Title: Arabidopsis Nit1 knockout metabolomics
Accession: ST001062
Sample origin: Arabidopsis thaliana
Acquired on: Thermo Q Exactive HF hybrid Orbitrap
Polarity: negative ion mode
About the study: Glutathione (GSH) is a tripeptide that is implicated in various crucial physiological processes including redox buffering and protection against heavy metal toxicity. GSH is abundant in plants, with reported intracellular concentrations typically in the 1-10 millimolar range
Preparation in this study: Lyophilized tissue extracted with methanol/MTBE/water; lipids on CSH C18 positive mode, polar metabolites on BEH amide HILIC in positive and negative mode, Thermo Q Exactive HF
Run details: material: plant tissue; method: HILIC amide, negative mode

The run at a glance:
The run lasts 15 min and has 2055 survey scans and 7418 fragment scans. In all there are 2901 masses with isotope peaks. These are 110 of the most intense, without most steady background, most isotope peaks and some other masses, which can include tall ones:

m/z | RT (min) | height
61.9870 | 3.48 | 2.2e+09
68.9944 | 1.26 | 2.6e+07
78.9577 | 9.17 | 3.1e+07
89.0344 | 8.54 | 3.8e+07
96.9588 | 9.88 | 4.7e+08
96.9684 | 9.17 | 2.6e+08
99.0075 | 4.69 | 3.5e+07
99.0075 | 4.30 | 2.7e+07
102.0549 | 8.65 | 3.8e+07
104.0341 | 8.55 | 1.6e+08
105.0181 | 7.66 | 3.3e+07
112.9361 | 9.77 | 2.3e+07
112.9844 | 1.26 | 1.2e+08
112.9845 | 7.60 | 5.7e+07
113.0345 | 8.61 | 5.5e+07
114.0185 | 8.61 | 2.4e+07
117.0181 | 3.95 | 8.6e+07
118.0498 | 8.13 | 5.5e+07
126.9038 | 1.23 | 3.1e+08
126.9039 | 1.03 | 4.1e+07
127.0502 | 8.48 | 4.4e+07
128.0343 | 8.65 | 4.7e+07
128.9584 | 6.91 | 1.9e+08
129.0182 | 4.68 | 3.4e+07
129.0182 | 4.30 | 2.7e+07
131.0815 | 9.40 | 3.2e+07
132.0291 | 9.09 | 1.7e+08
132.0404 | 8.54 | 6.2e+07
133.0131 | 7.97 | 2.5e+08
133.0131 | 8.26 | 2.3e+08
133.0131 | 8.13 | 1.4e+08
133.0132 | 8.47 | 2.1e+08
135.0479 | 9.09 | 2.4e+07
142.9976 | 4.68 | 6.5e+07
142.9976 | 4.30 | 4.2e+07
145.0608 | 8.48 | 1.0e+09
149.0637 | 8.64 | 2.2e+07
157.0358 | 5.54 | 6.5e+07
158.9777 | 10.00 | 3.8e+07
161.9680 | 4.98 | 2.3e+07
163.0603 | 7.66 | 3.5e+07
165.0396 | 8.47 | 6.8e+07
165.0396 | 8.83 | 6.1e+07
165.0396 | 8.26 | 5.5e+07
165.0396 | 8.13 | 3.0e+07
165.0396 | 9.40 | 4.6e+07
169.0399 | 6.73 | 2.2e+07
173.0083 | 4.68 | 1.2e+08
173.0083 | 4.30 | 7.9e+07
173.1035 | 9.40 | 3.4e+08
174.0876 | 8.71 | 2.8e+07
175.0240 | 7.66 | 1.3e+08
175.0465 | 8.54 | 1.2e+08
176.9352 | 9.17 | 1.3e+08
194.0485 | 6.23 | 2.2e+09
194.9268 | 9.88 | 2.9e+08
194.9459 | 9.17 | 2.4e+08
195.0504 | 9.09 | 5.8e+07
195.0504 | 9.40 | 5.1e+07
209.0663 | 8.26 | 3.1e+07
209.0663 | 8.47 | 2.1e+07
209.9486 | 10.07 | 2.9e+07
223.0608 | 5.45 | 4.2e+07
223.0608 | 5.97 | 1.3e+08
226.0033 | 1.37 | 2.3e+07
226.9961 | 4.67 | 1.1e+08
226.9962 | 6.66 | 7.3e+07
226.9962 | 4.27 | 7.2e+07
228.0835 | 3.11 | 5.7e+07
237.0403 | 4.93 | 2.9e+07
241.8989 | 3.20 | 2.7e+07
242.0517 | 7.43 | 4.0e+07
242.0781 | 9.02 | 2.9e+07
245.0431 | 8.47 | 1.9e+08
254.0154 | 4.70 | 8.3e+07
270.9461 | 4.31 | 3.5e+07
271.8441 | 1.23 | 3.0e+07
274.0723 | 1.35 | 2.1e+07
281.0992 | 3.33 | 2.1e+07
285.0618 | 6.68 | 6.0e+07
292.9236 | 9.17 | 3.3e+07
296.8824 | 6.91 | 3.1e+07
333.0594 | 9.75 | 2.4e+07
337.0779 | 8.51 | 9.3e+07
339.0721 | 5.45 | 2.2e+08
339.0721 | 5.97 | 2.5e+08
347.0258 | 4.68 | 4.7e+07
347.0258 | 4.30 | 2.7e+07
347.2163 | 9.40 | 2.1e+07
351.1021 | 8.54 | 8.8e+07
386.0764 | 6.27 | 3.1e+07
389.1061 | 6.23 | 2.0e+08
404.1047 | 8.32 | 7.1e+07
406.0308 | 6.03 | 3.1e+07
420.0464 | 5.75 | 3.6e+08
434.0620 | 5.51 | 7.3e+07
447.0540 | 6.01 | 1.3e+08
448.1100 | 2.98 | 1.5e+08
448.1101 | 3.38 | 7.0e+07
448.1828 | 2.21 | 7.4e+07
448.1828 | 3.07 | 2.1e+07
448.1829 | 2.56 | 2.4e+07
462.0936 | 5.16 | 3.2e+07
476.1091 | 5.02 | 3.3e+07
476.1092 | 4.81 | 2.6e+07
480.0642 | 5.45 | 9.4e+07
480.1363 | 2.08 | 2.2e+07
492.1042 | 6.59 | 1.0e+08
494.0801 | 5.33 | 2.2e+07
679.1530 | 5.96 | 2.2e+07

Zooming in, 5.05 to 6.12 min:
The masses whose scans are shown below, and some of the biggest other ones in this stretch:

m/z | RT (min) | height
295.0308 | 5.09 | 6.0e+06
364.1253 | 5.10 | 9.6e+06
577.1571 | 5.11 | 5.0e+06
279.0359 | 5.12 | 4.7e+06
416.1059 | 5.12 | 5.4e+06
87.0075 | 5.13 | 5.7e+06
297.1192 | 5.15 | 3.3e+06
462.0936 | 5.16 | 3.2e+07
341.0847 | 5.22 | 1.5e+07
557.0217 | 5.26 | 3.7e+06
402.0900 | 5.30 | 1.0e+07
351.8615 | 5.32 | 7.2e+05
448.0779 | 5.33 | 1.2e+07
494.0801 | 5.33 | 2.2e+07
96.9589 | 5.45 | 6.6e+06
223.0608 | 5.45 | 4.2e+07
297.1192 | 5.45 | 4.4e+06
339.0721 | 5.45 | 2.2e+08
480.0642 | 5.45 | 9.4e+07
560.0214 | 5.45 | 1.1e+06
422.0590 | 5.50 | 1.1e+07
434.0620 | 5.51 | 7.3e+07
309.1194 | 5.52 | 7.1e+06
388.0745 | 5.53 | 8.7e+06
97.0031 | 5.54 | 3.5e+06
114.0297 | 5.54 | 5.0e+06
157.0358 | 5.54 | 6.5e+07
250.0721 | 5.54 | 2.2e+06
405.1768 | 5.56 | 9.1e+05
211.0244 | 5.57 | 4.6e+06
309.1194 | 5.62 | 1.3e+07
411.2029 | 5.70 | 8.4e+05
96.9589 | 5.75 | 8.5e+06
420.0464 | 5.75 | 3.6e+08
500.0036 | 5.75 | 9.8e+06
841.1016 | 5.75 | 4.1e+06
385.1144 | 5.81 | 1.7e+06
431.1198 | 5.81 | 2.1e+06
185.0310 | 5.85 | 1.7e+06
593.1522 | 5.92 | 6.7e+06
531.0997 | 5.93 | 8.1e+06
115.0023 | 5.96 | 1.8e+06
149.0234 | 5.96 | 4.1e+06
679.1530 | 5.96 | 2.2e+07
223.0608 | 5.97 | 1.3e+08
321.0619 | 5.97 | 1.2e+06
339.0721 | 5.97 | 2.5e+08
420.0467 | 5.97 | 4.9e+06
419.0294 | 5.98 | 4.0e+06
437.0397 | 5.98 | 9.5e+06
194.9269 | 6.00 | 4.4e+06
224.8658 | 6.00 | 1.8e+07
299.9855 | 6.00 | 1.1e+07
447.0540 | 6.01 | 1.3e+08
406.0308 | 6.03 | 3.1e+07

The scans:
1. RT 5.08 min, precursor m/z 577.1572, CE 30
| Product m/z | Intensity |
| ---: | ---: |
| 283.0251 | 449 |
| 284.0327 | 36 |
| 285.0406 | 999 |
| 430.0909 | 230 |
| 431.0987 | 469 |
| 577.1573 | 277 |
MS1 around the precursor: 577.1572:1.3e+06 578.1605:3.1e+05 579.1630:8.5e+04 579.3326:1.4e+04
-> [M-H]- of Kaempferitrin (C27H30O14); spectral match. CC1OC(Oc2cc(O)c3c(=O)c(OC4OC(C)C(O)C(O)C4O)c(-c4ccc(O)cc4)oc3c2)C(O)C(O)C1O Isomers are not excluded.
Annotated peaks: 431.0987 C21H19O10- | 577.1573 C27H29O14- precursor

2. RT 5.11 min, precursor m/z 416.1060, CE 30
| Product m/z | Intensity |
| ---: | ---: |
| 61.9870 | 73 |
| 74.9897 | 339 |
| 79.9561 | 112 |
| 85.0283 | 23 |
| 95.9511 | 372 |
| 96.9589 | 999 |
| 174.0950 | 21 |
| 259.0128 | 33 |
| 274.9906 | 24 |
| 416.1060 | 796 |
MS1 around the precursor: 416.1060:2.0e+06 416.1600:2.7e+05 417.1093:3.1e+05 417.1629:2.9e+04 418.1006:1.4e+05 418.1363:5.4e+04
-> C14H26NO9S2-; most likely C14H27NO9S2 as [M-H]-. No structure assigned. Class: Organooxygen compounds.
Annotated peaks: 74.9897 C2H3OS- | 96.9589 HO4S- | 416.1060 C14H26NO9S2- precursor

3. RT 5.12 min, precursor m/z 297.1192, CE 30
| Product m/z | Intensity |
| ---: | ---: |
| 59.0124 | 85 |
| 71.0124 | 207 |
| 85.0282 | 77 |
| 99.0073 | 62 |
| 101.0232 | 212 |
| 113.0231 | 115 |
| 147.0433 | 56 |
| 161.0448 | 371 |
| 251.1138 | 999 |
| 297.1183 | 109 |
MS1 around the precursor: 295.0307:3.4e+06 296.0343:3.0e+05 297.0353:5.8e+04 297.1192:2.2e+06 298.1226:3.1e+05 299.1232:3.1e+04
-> The ion is C11H21O9-.
Annotated peaks: 59.0124 C2H3O2- | 71.0124 C3H3O2- | 85.0282 C4H5O2- | 99.0073 C4H3O3- | 101.0232 C4H5O3- | 113.0231 C5H5O3- | 147.0433 C9H7O2- | 161.0448 C6H9O5- | 251.1138 C10H19O7- | 297.1183 C11H21O9- precursor

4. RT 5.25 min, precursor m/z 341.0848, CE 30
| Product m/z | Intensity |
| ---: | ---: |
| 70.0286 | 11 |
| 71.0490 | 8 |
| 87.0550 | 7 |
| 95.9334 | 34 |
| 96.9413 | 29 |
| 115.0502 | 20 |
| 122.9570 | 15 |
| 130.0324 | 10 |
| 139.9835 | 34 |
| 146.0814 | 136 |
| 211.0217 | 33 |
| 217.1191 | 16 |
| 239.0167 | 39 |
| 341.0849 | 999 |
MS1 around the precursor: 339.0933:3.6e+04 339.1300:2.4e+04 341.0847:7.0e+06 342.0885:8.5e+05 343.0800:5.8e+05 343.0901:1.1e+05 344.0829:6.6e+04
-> C11H21N2O6S2-; most likely C11H22N2O6S2 as [M-H]-. No structure assigned. Class: Carboxylic acids and derivatives.
Candidates for C11H22N2O6S2 [M-H]-, with the chance of each: CC(C)(CO)C(O)C(=O)NCCC(=O)NCCS(=O)(=O)S (in silico): 0.12 | none of these: 0.88
Annotated peaks: 70.0286 C3H4NO- | 71.0490 C4H7O- | 87.0550 C3H7N2O- | 96.9413 HO2S2- | 115.0502 C4H7N2O2- | 122.9570 C2H3O2S2- | 130.0324 C5H8NOS- | 139.9835 C2H6NO2S2- | 146.0814 C6H12NO3- | 217.1191 C9H17N2O4- | 239.0167 C6H11N2O4S2- | 341.0849 C11H21N2O6S2- precursor

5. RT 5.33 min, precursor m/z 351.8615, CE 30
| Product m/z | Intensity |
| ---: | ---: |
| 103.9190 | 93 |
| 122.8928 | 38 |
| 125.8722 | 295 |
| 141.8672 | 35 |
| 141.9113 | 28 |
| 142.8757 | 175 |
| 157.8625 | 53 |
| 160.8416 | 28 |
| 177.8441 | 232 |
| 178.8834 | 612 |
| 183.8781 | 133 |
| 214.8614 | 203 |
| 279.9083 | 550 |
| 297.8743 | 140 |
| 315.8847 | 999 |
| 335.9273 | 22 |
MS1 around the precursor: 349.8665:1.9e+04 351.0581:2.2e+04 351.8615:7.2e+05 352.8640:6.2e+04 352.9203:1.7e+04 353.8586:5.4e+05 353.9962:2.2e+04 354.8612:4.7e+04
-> Likely inorganic or metal-containing ion.

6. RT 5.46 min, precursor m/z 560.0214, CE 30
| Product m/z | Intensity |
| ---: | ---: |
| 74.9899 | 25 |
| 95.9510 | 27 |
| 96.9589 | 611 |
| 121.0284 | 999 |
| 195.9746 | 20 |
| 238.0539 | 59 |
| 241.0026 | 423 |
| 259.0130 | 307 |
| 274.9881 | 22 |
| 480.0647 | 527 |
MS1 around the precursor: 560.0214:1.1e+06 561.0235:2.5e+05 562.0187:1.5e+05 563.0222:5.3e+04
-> C17H22NO14S3-; most likely C17H23NO14S3 as [M-H]-. No structure assigned.
Annotated peaks: 96.9589 HO4S- | 121.0284 C7H5O2-

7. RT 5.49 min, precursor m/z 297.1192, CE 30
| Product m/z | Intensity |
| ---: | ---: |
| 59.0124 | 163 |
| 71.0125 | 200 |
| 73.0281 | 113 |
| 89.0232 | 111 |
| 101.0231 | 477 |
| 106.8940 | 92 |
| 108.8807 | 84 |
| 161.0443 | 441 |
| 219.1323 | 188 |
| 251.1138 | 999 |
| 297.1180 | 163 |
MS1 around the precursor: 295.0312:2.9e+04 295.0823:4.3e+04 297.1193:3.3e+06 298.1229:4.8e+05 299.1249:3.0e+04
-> The ion is C11H21O9-.
Annotated peaks: 59.0124 C2H3O2- | 71.0125 C3H3O2- | 73.0281 C3H5O2- | 89.0232 C3H5O3- | 101.0231 C4H5O3- | 161.0443 C6H9O5- | 251.1138 C10H19O7- | 297.1180 C11H21O9- precursor

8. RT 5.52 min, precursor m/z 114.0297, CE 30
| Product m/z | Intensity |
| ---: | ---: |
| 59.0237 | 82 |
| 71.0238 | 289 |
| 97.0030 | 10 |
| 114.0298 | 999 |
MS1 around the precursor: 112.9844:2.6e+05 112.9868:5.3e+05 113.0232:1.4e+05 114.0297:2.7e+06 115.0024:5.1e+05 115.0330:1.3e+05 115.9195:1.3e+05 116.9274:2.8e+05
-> C3H4N3O2-; most likely C3H5N3O2 as [M-H]-. No structure assigned.
Candidates for C3H5N3O2 [M-H]-, with the chance of each: 1-Aminohydantoin, NN1CC(=O)NC1=O: 0.32 | none of these: 0.68
Annotated peaks: 71.0238 C2H3N2O- | 114.0298 C3H4N3O2- precursor

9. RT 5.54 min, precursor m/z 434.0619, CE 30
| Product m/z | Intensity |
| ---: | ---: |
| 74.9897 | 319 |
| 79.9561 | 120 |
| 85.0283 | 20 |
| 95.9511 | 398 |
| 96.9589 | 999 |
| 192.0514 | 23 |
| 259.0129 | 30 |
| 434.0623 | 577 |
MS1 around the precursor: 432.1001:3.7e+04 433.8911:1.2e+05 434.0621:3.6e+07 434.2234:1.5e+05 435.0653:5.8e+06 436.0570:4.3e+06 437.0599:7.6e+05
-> The ion is C13H24NO9S3-. Class: Organooxygen compounds.
Annotated peaks: 74.9897 C2H3OS- | 96.9589 HO4S- | 434.0623 C13H24NO9S3- precursor

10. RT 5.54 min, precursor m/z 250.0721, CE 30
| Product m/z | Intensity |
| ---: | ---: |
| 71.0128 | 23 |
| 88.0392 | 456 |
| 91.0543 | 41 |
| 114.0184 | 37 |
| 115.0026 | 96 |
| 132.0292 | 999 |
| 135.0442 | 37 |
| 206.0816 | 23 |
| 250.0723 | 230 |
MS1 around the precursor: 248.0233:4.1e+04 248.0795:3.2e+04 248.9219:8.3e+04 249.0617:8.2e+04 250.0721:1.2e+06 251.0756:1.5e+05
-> Likely Phenylacetylaspartic acid, O=C(O)CC(NC(=O)Cc1ccccc1)C(=O)O (C12H13NO5, [M-H]-).
Candidates for C12H13NO5 [M-H]-, with the chance of each: Phenylacetylaspartic acid, O=C(O)CC(NC(=O)Cc1ccccc1)C(=O)O: 0.85 | none of these: 0.15
Annotated peaks: 88.0392 C3H6NO2- | 91.0543 C7H7- | 115.0026 C4H3O4- | 132.0292 C4H6NO4- | 250.0723 C12H12NO5- precursor

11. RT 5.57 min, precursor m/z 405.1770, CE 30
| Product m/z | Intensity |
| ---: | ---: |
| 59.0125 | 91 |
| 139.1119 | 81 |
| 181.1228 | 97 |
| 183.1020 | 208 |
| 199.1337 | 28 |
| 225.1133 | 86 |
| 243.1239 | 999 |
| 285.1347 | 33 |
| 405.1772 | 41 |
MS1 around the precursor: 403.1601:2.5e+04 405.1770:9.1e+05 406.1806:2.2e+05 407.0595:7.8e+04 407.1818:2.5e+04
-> C18H29O10-; most likely C18H30O10 as [M-H]-. No structure assigned.
Annotated peaks: 59.0125 C2H3O2- | 139.1119 C9H15O- | 181.1228 C11H17O2- | 183.1020 C10H15O3- | 225.1133 C12H17O4- | 243.1239 C12H19O5- | 405.1772 C18H29O10- precursor

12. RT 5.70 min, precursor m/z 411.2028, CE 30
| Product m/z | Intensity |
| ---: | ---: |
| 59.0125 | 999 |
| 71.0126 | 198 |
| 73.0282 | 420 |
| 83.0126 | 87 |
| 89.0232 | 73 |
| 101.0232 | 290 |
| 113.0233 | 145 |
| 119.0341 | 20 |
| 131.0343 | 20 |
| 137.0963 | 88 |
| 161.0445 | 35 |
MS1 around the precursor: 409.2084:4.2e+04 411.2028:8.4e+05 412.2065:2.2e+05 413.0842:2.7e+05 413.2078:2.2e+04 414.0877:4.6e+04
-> C21H31O8-; most likely C21H32O8 as [M-H]-. No structure assigned.
Candidates for C21H32O8 [M-H]-, with the chance of each: CC(=O)OCC1OC(OC(C)C=CC2C(C)=CC(=O)CC2(C)C)C(O)C(O)C1O: 0.29 | CC(=O)OC1C(OC(C)C=CC2C(C)=CC(=O)CC2(C)C)OC(CO)C(O)C1O (in silico): 0.03 | none of these: 0.68
Annotated peaks: 59.0125 C2H3O2- | 71.0126 C3H3O2- | 73.0282 C3H5O2- | 83.0126 C4H3O2- | 89.0232 C3H5O3- | 101.0232 C4H5O3- | 113.0233 C5H5O3- | 137.0963 C9H13O-

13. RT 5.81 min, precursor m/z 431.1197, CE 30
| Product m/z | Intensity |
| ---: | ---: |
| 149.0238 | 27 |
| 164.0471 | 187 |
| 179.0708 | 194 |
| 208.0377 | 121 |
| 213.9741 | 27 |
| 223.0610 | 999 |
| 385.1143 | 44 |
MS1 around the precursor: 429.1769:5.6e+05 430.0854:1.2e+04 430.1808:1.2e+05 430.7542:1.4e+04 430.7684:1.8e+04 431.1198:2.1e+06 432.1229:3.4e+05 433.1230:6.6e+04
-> The ion is C18H23O12-. Class: Organooxygen compounds.
Annotated peaks: 179.0708 C10H11O3- | 223.0610 C11H11O5- | 385.1143 C17H21O10-

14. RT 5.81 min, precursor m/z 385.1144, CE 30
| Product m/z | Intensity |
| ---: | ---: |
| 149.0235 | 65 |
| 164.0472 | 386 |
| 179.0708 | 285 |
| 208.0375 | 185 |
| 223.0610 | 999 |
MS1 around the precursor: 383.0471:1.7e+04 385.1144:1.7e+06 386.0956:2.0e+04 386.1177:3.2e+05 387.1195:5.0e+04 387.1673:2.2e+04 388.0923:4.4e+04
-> Tentatively Sinapic acid O-glucoside, COc1cc(C=CC(=O)O)cc(OC)c1OC1OC(CO)C(O)C(O)C1O or a related isomer (C17H22O10, [M-H]-).
Candidates for C17H22O10 [M-H]-, with the chance of each: Sinapic acid O-glucoside, COc1cc(C=CC(=O)O)cc(OC)c1OC1OC(CO)C(O)C(O)C1O: 0.30 | Sinapoylhexoside, COc1cc(C=CC(=O)OC2OC(CO)C(O)C(O)C2O)cc(OC)c1O: 0.16 | none of these: 0.54
Annotated peaks: 149.0235 C8H5O3- | 179.0708 C10H11O3- | 223.0610 C11H11O5-

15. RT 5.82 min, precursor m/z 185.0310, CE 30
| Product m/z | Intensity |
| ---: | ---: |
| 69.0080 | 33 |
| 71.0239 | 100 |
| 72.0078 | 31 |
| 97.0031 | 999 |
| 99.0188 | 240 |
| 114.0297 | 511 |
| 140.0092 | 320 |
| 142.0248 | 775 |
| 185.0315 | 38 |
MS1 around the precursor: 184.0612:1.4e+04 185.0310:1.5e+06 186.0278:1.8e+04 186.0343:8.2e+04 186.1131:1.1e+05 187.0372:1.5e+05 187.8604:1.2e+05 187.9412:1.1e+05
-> Tentative composition C5H5N4O4-.
Annotated peaks: 71.0239 C2H3N2O- | 97.0031 C3HN2O2- | 99.0188 C3H3N2O2- | 114.0297 C3H4N3O2- | 140.0092 C4H2N3O3- | 142.0248 C4H4N3O3- | 185.0315 C5H5N4O4- precursor

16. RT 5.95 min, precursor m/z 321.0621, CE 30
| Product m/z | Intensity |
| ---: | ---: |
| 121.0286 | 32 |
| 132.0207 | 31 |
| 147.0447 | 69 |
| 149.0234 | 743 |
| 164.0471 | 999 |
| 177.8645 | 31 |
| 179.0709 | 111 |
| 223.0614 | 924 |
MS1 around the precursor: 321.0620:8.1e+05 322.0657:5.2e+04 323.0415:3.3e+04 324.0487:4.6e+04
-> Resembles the [M-H]- spectrum of Sinapoyl malate (COc1cc(C=CC(=O)OC(CC(=O)O)C(=O)O)cc(OC)c1O, m/z 339.0722); the precursor differs by -H2O. Ion formula C15H13O8-. Reads as water lost: an anhydro form, or an in-source dehydration ion of the same compound. The scaffold is a hypothesis.
Annotated peaks: 121.0286 C7H5O2- | 147.0447 C9H7O2- | 149.0234 C8H5O3- | 223.0614 C11H11O5-

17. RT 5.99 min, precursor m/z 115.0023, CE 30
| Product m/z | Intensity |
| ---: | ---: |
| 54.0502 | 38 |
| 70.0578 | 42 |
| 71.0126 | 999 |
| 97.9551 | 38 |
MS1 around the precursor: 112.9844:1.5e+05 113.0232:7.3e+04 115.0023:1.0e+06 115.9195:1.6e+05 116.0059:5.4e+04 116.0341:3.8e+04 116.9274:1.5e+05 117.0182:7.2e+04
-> The ion is C4H3O4-. May be an in-source fragment.
Annotated peaks: 71.0126 C3H3O2-

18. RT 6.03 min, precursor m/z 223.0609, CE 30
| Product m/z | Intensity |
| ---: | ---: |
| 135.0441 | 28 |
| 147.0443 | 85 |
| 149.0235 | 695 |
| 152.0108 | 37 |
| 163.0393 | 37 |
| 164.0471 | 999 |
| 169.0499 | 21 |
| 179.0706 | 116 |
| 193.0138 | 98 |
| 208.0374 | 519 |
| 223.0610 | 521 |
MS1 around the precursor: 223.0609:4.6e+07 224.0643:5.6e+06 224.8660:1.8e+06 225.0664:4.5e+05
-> Sinapic acid, C11H12O5, [M-H]-, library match (level 2). SMILES COc1cc(C=CC(=O)O)cc(OC)c1O. Belongs to Cinnamic acids and derivatives.
Annotated peaks: 135.0441 C8H7O2- | 149.0235 C8H5O3- | 163.0393 C9H7O3- coumarate | 169.0499 C8H9O4- | 179.0706 C10H11O3- | 193.0138 C9H5O5- | 223.0610 C11H11O5- precursor

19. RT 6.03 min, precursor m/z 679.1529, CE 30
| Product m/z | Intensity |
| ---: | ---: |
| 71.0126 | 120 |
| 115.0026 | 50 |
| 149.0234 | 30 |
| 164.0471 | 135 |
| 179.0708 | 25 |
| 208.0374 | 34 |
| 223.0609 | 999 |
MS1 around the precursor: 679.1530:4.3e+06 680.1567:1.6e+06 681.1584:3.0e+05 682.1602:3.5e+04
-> The ion is C30H31O18-. Class: Cinnamic acids and derivatives.
Annotated peaks: 71.0126 C3H3O2- | 115.0026 C4H3O4- | 223.0609 C11H11O5-

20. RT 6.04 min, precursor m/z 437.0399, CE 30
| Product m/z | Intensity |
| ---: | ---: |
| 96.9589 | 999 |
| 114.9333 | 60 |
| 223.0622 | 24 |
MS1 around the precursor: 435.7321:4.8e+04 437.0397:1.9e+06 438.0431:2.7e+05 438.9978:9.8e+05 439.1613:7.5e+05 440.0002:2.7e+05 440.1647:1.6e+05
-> The ion is C15H17O13S-. This ion alone may not settle the call.
Annotated peaks: 96.9589 HO4S-

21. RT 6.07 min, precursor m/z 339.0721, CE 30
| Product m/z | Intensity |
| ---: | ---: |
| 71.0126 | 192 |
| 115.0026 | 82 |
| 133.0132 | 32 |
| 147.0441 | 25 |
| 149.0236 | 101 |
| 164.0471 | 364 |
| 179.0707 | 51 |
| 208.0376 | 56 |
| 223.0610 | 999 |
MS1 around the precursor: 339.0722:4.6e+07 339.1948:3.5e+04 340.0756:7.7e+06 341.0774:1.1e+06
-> Level 2: Sinapoyl malate | C15H16O9 | [M-H]- | COc1cc(C=CC(=O)OC(CC(=O)O)C(=O)O)cc(OC)c1O.
Annotated peaks: 71.0126 C3H3O2- | 115.0026 C4H3O4- | 133.0132 C4H5O5- | 147.0441 C9H7O2- | 149.0236 C8H5O3- | 179.0707 C10H11O3- | 223.0610 C11H11O5-

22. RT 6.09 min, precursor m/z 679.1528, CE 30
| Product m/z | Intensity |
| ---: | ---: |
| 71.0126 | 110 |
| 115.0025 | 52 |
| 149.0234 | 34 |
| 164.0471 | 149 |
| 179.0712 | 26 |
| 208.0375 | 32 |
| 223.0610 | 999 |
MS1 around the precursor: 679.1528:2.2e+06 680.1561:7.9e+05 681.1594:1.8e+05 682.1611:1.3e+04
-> Elutes with scan 21, and together they fit one molecule, C15H16O9, as [M-H]- there and [2M-H]- here. That would make the ion C30H31O18-.
Annotated peaks: 71.0126 C3H3O2- | 115.0025 C4H3O4- | 223.0610 C11H11O5-

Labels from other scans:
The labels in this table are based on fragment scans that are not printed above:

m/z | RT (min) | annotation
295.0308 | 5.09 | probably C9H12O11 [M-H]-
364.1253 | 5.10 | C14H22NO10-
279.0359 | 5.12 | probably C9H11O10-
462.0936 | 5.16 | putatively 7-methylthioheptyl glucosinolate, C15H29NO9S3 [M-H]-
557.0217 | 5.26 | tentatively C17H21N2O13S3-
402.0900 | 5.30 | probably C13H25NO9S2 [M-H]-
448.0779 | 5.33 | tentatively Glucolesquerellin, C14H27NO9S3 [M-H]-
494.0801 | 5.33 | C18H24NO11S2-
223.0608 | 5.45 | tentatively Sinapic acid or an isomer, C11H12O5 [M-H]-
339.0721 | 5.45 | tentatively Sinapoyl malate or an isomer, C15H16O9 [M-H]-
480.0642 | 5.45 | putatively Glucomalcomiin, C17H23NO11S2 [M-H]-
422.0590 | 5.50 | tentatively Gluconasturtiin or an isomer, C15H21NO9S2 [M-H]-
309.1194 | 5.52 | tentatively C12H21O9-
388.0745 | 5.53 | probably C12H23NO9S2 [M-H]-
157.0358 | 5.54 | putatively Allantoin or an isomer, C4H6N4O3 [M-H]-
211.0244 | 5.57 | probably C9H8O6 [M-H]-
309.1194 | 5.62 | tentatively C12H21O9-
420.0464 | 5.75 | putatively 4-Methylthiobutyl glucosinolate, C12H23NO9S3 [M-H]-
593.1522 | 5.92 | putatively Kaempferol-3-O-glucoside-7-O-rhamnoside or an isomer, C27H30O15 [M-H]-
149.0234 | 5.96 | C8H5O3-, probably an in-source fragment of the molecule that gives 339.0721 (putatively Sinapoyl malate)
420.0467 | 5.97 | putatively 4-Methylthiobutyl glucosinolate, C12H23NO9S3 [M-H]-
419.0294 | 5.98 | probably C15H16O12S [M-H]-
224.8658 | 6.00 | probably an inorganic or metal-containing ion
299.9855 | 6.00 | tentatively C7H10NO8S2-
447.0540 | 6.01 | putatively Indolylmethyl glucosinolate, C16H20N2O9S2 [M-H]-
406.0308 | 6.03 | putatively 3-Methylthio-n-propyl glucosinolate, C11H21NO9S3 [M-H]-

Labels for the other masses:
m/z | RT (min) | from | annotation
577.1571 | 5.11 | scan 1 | putatively Kaempferitrin or an isomer, C27H30O14 [M-H]-
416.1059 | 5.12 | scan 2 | probably C14H27NO9S2 [M-H]-
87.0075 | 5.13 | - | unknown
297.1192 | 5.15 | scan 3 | C11H21O9-
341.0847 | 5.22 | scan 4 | probably C11H22N2O6S2 [M-H]-
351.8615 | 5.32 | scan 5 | probably an inorganic or metal-containing ion
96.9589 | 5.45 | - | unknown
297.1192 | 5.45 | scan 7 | C11H21O9-
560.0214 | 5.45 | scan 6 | probably C17H23NO14S3 [M-H]-
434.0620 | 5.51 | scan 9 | C13H24NO9S3-
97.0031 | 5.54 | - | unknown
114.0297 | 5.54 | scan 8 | probably C3H5N3O2 [M-H]-
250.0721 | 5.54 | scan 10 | likely Phenylacetylaspartic acid, C12H13NO5 [M-H]-
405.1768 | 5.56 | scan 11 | probably C18H30O10 [M-H]-
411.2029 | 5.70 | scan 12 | probably C21H32O8 [M-H]-
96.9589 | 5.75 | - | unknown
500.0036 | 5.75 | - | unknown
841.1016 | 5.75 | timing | probably [2M-H]- of the molecule that gives 420.0464 (putatively 4-Methylthiobutyl glucosinolate)
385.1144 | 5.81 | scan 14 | tentatively Sinapic acid O-glucoside or an isomer, C17H22O10 [M-H]-
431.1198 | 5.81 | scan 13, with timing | probably [M+HCOO]- of the molecule that gives 385.1144 (tentatively Sinapic acid O-glucoside or an isomer)
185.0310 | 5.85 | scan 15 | tentatively C5H5N4O4-
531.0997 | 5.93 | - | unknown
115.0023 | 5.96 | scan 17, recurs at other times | probably C4H3O4- (perhaps background, or a peak's tail)
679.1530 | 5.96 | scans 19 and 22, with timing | probably [2M-H]- of the molecule that gives 339.0721 (putatively Sinapoyl malate)
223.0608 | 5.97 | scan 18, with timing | putatively Sinapic acid, C11H12O5 [M-H]-, though it may just be an in-source fragment of the molecule that gives 339.0721 (putatively Sinapoyl malate)
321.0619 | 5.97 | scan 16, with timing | probably [M-H-H2O]- of the molecule that gives 339.0721 (putatively Sinapoyl malate)
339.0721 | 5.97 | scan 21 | putatively Sinapoyl malate, C15H16O9 [M-H]-
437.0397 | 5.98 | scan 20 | probably C15H17O13S-
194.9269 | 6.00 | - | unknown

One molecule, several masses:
- At 5.75 min, 2 masses probably come from one molecule, putatively 4-Methylthiobutyl glucosinolate (C12H23NO9S3): 420.0464 [M-H]- and 841.1016 [2M-H]-.
- At 5.81 min, 2 masses probably come from one molecule, tentatively Sinapic acid O-glucoside or an isomer (C17H22O10): 385.1144 [M-H]- and 431.1198 [M+HCOO]-.
- At 5.97 min, 4 masses probably come from one molecule, putatively Sinapoyl malate (C15H16O9): 339.0721 [M-H]-, 321.0619 [M-H-H2O]-, 679.1530 [2M-H]- and 149.0234 fragment.